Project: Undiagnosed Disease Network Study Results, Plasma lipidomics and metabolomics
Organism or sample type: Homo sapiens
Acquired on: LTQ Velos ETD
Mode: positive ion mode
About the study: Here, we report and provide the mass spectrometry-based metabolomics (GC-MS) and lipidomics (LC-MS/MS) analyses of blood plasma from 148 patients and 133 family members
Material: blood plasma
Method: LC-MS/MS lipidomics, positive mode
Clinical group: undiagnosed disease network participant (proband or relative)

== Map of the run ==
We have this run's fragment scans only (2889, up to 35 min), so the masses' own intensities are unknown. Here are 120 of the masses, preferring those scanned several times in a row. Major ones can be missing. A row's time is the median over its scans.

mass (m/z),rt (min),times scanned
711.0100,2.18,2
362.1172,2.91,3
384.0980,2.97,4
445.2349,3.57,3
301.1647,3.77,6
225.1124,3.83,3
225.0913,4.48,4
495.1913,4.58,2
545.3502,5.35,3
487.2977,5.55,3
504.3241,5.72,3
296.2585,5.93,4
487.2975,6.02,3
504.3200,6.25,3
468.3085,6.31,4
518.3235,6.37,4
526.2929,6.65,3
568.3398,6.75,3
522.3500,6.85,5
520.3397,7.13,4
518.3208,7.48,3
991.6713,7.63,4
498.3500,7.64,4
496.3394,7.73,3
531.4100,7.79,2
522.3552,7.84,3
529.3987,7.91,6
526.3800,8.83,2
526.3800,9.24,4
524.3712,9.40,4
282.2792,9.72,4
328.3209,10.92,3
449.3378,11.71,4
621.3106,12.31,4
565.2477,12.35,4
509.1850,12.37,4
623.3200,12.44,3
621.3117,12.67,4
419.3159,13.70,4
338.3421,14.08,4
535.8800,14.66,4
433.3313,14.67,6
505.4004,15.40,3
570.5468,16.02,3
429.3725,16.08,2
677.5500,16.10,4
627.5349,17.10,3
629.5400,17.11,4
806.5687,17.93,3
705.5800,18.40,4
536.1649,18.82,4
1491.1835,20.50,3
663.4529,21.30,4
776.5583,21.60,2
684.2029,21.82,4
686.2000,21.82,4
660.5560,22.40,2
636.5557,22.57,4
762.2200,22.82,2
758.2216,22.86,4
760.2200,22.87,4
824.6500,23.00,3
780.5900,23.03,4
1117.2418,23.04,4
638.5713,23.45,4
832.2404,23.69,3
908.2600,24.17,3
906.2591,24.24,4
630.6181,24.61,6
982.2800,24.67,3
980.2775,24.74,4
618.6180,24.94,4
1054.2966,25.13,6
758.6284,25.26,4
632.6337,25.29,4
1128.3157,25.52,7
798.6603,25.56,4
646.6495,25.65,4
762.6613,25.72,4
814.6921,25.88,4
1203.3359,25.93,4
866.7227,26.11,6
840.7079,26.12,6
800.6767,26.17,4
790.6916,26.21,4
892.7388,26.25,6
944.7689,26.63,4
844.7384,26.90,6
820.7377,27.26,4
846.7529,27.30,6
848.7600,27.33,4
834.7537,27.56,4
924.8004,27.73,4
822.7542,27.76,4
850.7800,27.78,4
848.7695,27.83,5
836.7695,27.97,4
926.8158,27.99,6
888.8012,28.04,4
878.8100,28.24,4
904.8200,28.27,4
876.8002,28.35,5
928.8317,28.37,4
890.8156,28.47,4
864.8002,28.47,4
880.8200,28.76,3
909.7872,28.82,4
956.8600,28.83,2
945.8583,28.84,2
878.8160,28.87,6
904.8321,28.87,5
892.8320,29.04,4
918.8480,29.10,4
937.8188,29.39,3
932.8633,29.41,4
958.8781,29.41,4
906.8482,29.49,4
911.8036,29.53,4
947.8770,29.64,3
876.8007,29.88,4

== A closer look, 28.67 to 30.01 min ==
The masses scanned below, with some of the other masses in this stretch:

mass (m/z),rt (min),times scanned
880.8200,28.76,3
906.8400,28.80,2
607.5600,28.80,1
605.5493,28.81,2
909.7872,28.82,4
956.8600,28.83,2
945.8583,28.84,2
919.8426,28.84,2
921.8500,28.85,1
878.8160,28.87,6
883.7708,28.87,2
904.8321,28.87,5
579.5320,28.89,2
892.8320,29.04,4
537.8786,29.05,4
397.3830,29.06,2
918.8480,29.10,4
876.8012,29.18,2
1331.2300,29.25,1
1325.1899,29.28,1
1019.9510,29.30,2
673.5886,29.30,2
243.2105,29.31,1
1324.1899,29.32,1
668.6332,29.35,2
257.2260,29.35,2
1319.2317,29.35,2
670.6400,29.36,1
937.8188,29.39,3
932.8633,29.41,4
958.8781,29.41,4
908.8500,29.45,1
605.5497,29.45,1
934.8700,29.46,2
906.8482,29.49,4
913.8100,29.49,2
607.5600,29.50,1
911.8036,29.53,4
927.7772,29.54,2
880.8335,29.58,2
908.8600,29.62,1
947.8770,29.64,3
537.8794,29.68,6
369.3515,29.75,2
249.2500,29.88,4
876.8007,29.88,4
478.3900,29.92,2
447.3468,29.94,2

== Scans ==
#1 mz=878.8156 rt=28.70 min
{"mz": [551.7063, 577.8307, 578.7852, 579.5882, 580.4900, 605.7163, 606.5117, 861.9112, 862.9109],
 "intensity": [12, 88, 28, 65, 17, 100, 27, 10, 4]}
Ion formula probably C55H108NO6+. This scan alone may not settle the call.

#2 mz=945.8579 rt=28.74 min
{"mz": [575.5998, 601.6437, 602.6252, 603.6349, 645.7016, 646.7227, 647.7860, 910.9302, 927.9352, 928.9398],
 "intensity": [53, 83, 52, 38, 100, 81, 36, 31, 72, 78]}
Ion formula probably C59H113N2O6+. Another ion of the same compound would help confirm this.

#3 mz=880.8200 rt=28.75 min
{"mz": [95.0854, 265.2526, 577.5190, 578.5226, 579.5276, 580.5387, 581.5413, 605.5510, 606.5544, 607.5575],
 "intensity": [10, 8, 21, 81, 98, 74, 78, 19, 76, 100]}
Ion formula C55H108NO6+; adduct and structure open. What was isolated is the M+2 isotope of that ion.

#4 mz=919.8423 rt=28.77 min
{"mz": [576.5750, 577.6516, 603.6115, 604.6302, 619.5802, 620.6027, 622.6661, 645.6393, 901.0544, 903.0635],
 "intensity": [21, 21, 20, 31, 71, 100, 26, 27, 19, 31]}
Ion formula probably C57H111N2O6+. Another ion of the same compound would help confirm this.

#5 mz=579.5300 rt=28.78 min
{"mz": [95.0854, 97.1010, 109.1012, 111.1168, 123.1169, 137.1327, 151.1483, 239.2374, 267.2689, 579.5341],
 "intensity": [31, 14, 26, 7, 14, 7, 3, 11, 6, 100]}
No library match. Formula: undetermined. Small ions: 151.1483 C11H19+, 137.1327 C10H17+, 123.1169 C9H15+, 111.1168 C8H15+, 109.1012 C8H13+, 97.1010 C7H13+, 95.0854 C7H11+.

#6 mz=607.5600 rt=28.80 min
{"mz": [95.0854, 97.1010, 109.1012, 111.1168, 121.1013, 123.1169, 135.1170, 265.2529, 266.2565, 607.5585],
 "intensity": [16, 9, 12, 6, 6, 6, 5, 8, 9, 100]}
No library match. Formula: undetermined. Small ions: 135.1170 C10H15+, 123.1169 C9H15+, 121.1013 C9H13+, 111.1168 C8H15+, 109.1012 C8H13+, 97.1010 C7H13+, 95.0854 C7H11+.

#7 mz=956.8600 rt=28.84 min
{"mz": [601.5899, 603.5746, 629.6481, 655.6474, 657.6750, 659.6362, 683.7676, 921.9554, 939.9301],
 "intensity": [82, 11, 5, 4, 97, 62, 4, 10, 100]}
Ion formula C61H114NO6+; adduct and structure open. This scan alone may not settle the call.

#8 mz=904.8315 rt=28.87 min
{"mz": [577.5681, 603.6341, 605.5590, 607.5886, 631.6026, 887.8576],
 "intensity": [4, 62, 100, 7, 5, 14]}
Ion formula C57H110NO6+; adduct and structure open.

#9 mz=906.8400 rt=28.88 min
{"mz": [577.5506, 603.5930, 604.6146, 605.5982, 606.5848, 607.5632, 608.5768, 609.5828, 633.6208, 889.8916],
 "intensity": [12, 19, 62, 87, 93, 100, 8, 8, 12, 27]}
Ion formula C57H110NO6+; adduct and structure open. What was isolated is the M+2 isotope of that ion.

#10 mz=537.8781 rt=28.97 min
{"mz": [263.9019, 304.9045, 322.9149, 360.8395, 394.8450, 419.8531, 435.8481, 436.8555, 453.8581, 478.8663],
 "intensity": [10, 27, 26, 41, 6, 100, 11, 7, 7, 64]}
Reads as inorganic or metal-containing ion.

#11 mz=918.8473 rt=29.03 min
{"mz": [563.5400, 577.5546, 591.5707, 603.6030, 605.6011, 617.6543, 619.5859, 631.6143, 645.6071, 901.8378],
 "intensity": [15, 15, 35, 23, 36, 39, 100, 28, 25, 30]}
Ion formula C58H112NO6+; adduct and structure open.

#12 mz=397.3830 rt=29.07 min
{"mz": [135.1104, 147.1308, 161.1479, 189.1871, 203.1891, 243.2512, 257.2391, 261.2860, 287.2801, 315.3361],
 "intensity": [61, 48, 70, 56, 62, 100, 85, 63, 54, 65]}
Ion formula probably C29H49+. This scan alone may not settle the call. Some main peaks are unassigned, so the spectrum may be mixed.

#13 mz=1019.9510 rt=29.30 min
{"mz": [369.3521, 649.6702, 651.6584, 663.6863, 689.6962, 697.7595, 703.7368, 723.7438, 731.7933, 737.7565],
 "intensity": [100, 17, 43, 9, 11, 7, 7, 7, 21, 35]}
Ion C72H123O2+, likely [M+H]+ of C72H122O2; structure open. This scan alone may not settle the call.
Peak formulas, by exact mass: 369.3521 C27H45+; 689.6962 C50H89+; 697.7595 C50H97+; 737.7565 C52H97O+
Possible structures for C72H122O2 [M+H]+ (probability): CC(C)CCCC(C)C1CCC2C3CC=C4CC(CCCCCCCCC=CCCCCCCCC(=O)OC5CCC6(C)C(=CCC7C6CCC6(C)C(C(C)CCCC(C)C)CCC76)C5)CCC4(C)C3CCC12C (0.25); not listed (0.75)

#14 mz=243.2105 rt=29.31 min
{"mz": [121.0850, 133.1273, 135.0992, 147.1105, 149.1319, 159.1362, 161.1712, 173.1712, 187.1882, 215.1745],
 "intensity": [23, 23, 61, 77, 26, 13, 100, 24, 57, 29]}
Ion formula C18H27+; adduct and structure open. This scan alone may not settle the call. Some main peaks are unassigned, so the spectrum may be mixed.

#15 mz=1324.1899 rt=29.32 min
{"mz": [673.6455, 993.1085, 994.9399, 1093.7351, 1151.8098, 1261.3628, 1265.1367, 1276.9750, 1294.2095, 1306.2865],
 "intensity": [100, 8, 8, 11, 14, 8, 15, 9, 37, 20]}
Ion formula probably C90H156NaO4+. Another ion of the same compound would help confirm this. Some main peaks are unassigned, so the spectrum may be mixed.

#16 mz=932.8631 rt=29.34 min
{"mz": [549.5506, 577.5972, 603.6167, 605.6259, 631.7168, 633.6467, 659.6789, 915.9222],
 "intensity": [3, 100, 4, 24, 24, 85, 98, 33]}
Ion formula probably C59H114NO6+.

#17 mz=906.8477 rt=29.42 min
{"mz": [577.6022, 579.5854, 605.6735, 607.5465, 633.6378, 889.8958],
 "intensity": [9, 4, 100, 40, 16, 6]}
Ion formula probably C57H112NO6+. This scan alone may not settle the call.

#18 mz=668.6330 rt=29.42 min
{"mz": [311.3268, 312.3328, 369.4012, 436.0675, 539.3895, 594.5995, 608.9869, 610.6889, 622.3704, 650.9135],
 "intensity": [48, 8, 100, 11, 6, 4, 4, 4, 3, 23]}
Ion formula probably C45H82NO2+. This scan alone may not settle the call. Some main peaks are unassigned, so the spectrum may be mixed.

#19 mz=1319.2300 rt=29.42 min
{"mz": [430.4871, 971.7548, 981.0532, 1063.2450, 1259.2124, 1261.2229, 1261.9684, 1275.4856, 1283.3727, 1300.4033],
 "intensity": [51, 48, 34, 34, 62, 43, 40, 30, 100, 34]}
Ion formula probably C90H160NO4+. Another ion of the same compound would help confirm this.

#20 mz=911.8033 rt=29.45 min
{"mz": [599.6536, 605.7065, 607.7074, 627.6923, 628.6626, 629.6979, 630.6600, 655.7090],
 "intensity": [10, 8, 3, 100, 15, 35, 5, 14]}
Ion formula C57H108NaO6+; adduct and structure open. This scan alone may not settle the call.

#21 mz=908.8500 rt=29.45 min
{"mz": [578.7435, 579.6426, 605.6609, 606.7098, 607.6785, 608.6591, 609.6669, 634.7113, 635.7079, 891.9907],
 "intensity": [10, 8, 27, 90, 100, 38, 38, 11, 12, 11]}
Ion formula probably C57H112NO6+. What was isolated is the M+2 isotope of that ion.

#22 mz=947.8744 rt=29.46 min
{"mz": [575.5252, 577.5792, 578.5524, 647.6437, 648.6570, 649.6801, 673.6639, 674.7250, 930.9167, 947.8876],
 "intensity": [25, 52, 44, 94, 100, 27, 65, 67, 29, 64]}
Ion formula probably C59H115N2O6+. This scan alone may not settle the call.

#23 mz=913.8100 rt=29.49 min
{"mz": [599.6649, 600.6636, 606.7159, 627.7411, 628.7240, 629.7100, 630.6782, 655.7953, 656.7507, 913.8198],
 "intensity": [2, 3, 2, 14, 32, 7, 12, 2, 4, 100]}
Ion formula probably C57H108NaO6+. What was isolated is the M+2 isotope of that ion.

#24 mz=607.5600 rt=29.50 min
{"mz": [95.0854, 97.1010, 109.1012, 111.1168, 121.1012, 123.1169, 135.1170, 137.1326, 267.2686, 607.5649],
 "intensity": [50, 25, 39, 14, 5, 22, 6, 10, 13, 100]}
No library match. Formula: undetermined. Small ions: 137.1326 C10H17+, 135.1170 C10H15+, 123.1169 C9H15+, 121.1012 C9H13+, 111.1168 C8H15+, 109.1012 C8H13+, 97.1010 C7H13+, 95.0854 C7H11+.

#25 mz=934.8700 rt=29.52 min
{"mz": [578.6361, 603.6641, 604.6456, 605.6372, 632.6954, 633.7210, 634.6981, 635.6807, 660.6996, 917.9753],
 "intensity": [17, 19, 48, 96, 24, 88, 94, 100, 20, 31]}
Ion formula C59H114NO6+; adduct and structure open. What was isolated is the M+2 isotope of that ion.

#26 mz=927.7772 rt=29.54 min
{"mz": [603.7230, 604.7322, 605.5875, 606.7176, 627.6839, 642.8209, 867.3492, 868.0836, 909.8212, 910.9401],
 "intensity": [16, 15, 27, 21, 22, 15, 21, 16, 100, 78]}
Ion formula C57H108KO6+; adduct and structure open. Another ion of the same compound would help confirm this.

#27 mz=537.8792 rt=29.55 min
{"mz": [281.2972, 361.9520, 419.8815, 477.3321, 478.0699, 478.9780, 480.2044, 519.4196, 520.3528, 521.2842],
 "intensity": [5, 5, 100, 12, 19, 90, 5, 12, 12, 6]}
Reads as inorganic or metal-containing ion. This scan alone may not settle the call.

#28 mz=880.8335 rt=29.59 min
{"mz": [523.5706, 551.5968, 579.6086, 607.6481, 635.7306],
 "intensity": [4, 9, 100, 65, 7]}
Ion C55H110NO6+, likely [M+NH4]+ of C55H106O6; structure open.
Peak formulas, by exact mass: 579.6086 C39H79O2+

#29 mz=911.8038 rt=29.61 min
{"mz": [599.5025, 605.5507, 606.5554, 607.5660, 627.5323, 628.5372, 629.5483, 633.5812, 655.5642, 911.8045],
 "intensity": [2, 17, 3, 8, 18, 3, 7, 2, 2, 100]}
Ion C57H108NaO6+, likely [M+Na]+ of C57H108O6; structure open. Likely class: Glycerolipids.
Peak formulas, by exact mass: 599.5025 C37H68NaO4+; 627.5323 C39H72NaO4+; 655.5642 C41H76NaO4+; 911.8045 C57H108NaO6+ precursor

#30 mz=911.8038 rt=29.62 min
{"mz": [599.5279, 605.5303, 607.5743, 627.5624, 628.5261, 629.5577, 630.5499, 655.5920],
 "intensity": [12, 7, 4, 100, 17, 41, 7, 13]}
Ion formula C57H108NaO6+; adduct and structure open. This scan alone may not settle the call.

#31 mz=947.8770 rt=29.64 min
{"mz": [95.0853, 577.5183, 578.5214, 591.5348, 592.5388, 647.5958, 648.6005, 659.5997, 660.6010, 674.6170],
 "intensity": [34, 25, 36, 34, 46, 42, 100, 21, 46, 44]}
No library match. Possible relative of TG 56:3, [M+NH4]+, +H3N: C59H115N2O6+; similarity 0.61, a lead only. Formula: undetermined. Small ions: 95.0853 C7H11+.

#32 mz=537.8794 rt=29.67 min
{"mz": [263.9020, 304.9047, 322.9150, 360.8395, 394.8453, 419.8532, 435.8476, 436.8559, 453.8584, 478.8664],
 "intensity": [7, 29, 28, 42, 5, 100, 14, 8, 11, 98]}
Reads as inorganic or metal-containing ion.

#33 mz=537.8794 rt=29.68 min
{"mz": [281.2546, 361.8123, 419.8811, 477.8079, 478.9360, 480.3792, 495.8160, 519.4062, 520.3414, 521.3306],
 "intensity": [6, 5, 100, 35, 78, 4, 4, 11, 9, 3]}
Reads as inorganic or metal-containing ion.

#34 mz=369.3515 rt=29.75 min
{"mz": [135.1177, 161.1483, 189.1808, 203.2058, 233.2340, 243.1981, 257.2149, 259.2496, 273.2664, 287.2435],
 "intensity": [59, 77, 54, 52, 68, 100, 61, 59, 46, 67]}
Ion formula probably C27H45+. This scan alone may not settle the call. Some main peaks are unassigned, so the spectrum may be mixed.

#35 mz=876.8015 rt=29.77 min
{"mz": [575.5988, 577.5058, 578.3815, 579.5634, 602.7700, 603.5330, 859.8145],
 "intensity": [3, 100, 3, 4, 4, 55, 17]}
Ion formula probably C55H106NO6+. Likely class: Glycerolipids.
Peak formulas, by exact mass: 577.5058 C36H67NO4+•; 603.5330 C39H71O4+

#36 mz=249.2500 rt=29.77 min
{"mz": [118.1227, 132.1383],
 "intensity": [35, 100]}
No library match. Formula: undetermined.

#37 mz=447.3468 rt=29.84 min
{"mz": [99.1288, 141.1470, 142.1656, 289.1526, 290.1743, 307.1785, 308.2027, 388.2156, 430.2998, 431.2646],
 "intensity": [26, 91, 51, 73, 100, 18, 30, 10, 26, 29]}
Ion formula probably C28H47O4+. This scan alone may not settle the call. Some main peaks are unassigned, so the spectrum may be mixed.

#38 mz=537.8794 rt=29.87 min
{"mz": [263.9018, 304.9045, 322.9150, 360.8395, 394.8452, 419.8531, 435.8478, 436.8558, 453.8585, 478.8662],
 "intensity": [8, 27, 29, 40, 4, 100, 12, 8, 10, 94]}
Reads as inorganic or metal-containing ion.

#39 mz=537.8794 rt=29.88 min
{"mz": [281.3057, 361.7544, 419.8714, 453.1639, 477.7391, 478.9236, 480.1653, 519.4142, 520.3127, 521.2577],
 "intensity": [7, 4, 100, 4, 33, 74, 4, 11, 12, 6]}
Reads as inorganic or metal-containing ion.

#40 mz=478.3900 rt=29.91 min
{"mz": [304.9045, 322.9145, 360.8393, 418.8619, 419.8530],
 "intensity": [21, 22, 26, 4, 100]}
Ion formula probably C29H52NO4+. This scan alone may not settle the call. Some main peaks are unassigned, so the spectrum may be mixed.

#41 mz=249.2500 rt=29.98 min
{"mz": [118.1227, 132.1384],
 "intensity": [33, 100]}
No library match. Formula: undetermined.

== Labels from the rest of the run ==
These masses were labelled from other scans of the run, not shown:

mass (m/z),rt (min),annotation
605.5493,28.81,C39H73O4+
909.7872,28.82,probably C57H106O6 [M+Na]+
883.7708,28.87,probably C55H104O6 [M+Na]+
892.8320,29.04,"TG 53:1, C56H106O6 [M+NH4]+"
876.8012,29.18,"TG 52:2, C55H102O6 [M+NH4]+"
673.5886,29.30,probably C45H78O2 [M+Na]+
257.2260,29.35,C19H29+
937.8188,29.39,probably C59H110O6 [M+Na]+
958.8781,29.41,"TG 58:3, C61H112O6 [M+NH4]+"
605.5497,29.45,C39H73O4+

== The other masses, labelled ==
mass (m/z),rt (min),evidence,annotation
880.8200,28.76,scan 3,perhaps an isotope peak of C55H108NO6+
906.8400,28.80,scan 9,perhaps an isotope peak of C57H110NO6+
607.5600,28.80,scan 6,not assigned
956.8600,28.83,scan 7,probably C61H114NO6+
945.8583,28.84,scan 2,tentatively C59H113N2O6+
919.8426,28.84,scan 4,tentatively C57H111N2O6+
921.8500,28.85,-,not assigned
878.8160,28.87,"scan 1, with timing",probably [M+NH4]+ of the molecule that gives 883.7708 (C55H104O6)
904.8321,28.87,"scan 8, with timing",probably [M+NH4]+ of the molecule that gives 909.7872 (C57H106O6)
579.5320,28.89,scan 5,not assigned
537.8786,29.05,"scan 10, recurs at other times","probably an inorganic or metal-containing ion (perhaps background, or a peak's tail)"
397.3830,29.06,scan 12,tentatively C29H49+ (the spectrum may be mixed)
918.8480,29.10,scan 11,probably C58H112NO6+
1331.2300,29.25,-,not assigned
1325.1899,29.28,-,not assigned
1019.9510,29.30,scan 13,probably C72H122O2 [M+H]+
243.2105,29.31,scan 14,probably C18H27+ (the spectrum may be mixed)
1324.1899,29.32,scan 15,tentatively C90H156NaO4+ (the spectrum may be mixed)
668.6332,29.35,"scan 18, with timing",probably [M+NH4]+ of the molecule that gives 673.5886 (C45H78O2)
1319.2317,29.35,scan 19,tentatively C90H160NO4+
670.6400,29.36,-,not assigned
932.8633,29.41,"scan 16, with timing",probably [M+NH4]+ of the molecule that gives 937.8188 (C59H110O6)
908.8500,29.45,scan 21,perhaps an isotope peak of C57H112NO6+
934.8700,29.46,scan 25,perhaps an isotope peak of C59H114NO6+
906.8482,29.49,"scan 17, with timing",probably [M+NH4]+ of the molecule that gives 911.8036 (C57H108O6)
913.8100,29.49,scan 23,perhaps an isotope peak of C57H108NaO6+
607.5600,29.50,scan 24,not assigned
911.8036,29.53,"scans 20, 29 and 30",probably C57H108O6 [M+Na]+
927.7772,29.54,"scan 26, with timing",probably [M+K]+ of the molecule that gives 911.8036 (C57H108O6)
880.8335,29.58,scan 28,probably C55H106O6 [M+NH4]+
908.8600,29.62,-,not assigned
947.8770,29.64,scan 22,tentatively C59H115N2O6+
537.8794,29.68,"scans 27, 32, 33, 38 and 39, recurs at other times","probably an inorganic or metal-containing ion (perhaps background, or a peak's tail)"
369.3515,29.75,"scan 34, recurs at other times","tentatively C27H45+ (the spectrum may be mixed) (perhaps background, or a peak's tail)"
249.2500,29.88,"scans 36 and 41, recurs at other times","not assigned (perhaps background, or a peak's tail)"
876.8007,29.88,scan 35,tentatively C55H106NO6+
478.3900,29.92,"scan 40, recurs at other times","tentatively C29H52NO4+ (the spectrum may be mixed) (perhaps background, or a peak's tail)"
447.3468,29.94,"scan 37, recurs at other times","tentatively C28H47O4+ (the spectrum may be mixed) (perhaps background, or a peak's tail)"

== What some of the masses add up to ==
- At 28.82 min, 2 masses probably come from one molecule, C57H106O6: 909.7872 [M+Na]+ and 904.8321 [M+NH4]+.
- At 28.87 min, 2 masses probably come from one molecule, C55H104O6: 883.7708 [M+Na]+ and 878.8160 [M+NH4]+.
- At 29.30 min, 2 masses probably come from one molecule, C45H78O2: 673.5886 [M+Na]+ and 668.6332 [M+NH4]+.
- At 29.39 min, 2 masses probably come from one molecule, C59H110O6: 937.8188 [M+Na]+ and 932.8633 [M+NH4]+.
- At 29.53 min, 3 masses probably come from one molecule, C57H108O6: 911.8036 [M+Na]+, 906.8482 [M+NH4]+ and 927.7772 [M+K]+.